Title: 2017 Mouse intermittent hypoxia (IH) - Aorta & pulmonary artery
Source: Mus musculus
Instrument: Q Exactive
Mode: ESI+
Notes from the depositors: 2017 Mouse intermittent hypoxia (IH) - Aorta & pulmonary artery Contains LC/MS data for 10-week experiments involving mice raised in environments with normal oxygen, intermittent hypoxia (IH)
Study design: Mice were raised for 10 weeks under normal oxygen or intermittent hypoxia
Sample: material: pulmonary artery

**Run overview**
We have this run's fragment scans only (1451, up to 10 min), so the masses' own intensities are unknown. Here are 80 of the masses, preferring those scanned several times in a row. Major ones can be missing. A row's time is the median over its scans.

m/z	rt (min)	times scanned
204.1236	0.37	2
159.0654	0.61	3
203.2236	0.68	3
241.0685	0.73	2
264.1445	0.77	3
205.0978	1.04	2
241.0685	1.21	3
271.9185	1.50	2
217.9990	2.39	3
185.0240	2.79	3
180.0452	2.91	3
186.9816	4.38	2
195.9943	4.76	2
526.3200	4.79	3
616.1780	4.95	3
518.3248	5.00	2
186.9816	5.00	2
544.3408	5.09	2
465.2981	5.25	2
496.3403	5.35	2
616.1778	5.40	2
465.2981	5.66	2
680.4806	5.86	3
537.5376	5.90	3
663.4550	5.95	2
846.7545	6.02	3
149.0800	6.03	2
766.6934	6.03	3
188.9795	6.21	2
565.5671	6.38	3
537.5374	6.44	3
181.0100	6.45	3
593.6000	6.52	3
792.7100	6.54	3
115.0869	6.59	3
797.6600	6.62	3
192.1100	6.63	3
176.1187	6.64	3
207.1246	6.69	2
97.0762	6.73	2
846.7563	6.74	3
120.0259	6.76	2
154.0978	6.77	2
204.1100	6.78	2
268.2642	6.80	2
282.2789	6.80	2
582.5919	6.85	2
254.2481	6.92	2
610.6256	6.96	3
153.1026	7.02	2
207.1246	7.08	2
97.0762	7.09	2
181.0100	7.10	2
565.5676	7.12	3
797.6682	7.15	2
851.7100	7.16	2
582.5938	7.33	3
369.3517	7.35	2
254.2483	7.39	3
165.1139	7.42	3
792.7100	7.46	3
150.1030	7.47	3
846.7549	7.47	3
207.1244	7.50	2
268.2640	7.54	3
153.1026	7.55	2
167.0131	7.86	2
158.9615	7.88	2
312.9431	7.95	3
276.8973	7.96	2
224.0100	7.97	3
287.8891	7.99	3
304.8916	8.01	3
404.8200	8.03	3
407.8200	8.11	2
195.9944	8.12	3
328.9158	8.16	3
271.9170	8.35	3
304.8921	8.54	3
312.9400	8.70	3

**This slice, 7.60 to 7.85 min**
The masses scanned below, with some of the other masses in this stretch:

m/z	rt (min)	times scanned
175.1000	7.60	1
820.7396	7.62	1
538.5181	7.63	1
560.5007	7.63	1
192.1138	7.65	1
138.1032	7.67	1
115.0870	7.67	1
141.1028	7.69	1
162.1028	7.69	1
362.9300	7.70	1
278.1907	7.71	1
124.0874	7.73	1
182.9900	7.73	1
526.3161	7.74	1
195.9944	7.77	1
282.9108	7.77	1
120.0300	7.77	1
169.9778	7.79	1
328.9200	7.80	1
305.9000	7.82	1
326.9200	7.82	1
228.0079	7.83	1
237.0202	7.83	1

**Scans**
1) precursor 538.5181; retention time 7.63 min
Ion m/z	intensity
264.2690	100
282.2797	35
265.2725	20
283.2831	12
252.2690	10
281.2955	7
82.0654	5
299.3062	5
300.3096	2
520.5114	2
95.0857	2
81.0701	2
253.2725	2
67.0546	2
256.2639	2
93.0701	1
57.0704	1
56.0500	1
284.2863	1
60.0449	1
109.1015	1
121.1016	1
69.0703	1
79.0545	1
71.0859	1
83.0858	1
Level 3: Cer 18:1;O2/16:0 | C34H67NO3 | [M+H]+. Double-bond positions are not determined.

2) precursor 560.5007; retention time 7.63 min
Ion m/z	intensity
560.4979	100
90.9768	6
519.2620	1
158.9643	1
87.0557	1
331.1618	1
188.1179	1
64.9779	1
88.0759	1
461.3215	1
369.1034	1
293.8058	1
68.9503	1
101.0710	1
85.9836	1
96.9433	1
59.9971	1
Elutes with scan 1, and together they fit one molecule, C34H67NO3, as [M+H]+ there and [M+Na]+ here. Without that clue: Small ions: 101.0710 C4H9N2O+, 88.0759 C4H10NO+, 87.0557 C3H7N2O+. No confident formula. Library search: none.

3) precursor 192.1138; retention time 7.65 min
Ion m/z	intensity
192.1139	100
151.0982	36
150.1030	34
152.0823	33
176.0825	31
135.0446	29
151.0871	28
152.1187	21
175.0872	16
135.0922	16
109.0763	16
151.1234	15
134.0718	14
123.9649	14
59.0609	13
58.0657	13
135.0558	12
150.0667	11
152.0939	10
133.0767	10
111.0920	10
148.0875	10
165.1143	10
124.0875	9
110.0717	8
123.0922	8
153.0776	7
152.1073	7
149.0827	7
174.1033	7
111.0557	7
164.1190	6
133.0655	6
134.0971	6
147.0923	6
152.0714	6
Precursor loses NH3 to 175.0872, H2O to 174.1033, C2H2O to 150.1030, C3H6 to 150.0667. Ion formula probably C10H14N3O+. A better scan would help confirm this.

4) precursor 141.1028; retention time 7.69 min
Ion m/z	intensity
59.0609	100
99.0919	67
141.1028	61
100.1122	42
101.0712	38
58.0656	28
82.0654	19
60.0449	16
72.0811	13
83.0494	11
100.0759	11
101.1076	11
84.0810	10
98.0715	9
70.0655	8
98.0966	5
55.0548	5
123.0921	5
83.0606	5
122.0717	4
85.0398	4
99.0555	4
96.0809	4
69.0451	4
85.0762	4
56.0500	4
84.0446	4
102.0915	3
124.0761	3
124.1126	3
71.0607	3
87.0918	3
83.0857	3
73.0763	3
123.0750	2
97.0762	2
Precursor loses C2H2O to 99.0919. Ion C7H13N2O+, likely [M+H]+ of C7H12N2O; structure open.

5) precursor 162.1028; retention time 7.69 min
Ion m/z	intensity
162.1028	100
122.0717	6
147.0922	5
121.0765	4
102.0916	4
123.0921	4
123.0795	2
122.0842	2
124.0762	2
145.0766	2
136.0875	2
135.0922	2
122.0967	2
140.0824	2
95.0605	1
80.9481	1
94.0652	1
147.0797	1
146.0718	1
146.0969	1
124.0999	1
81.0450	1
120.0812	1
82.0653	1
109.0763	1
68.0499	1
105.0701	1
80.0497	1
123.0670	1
Precursor loses NH3 to 145.0766, HCN to 135.0922. Composition C9H12N3+; not identified further. A better scan would help confirm this.

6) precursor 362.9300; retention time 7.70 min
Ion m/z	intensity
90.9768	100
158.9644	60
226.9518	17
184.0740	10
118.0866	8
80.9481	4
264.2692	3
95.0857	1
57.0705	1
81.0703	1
Reads as salt cluster ion.

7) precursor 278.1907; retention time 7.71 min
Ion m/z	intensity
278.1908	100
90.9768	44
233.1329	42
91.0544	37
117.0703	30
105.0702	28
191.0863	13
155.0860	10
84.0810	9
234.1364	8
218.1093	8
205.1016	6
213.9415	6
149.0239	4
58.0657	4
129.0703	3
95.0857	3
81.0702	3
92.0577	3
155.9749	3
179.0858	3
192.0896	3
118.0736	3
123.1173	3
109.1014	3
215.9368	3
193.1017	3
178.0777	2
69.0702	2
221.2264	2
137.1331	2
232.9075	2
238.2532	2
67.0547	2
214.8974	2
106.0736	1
Precursor loses C2H7N to 233.1329. Composition C20H24N+; not identified further.

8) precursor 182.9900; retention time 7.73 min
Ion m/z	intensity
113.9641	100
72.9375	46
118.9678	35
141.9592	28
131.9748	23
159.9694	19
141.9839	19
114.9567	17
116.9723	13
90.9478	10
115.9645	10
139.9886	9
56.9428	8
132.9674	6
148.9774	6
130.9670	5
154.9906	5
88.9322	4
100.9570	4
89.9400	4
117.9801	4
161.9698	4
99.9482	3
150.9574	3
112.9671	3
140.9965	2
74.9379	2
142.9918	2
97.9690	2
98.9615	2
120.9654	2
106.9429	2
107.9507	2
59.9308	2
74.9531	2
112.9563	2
Reads as inorganic or metal-containing ion.

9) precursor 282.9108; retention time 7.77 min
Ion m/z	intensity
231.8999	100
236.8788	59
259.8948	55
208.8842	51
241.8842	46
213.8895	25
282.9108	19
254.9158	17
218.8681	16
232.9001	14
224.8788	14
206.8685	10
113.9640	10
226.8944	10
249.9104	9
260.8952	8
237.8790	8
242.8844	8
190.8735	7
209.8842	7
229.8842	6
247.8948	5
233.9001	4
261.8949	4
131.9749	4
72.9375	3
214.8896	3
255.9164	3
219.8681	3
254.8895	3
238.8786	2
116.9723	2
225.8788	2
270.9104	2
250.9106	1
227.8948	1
Reads as inorganic or metal-containing ion.

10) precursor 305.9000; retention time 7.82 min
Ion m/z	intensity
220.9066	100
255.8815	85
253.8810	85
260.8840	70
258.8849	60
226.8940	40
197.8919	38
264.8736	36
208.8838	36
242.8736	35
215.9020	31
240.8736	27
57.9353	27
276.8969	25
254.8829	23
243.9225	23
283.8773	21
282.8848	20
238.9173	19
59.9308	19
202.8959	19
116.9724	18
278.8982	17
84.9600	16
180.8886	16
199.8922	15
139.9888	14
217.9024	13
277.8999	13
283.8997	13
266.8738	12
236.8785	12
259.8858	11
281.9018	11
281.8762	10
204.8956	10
Reads as inorganic or metal-containing ion.

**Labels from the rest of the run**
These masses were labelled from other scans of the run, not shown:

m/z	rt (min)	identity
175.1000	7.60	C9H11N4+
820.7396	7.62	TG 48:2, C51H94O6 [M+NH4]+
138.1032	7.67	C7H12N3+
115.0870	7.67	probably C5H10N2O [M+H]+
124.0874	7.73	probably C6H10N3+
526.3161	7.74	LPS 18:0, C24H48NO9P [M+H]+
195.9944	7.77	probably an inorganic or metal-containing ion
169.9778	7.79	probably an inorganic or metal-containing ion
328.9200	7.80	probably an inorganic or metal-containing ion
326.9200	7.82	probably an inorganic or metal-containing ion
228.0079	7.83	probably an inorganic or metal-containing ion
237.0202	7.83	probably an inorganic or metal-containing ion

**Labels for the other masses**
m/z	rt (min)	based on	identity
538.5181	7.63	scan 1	Cer 18:1;O2/16:0, C34H67NO3 [M+H]+
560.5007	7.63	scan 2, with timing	probably [M+Na]+ of the molecule that gives 538.5181 (Cer 18:1;O2/16:0)
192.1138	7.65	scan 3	tentatively C10H14N3O+
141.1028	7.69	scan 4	probably C7H12N2O [M+H]+
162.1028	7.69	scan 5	probably C9H12N3+
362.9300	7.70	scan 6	probably a salt cluster ion
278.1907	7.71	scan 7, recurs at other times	C20H24N+ (perhaps background, or a peak's tail)
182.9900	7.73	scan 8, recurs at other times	probably an inorganic or metal-containing ion (perhaps background, or a peak's tail)
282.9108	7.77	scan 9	probably an inorganic or metal-containing ion
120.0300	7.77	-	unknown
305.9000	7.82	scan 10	probably an inorganic or metal-containing ion

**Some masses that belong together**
- At 7.63 min, 2 masses probably come from one molecule, Cer 18:1;O2/16:0 (C34H67NO3): 538.5181 [M+H]+ and 560.5007 [M+Na]+.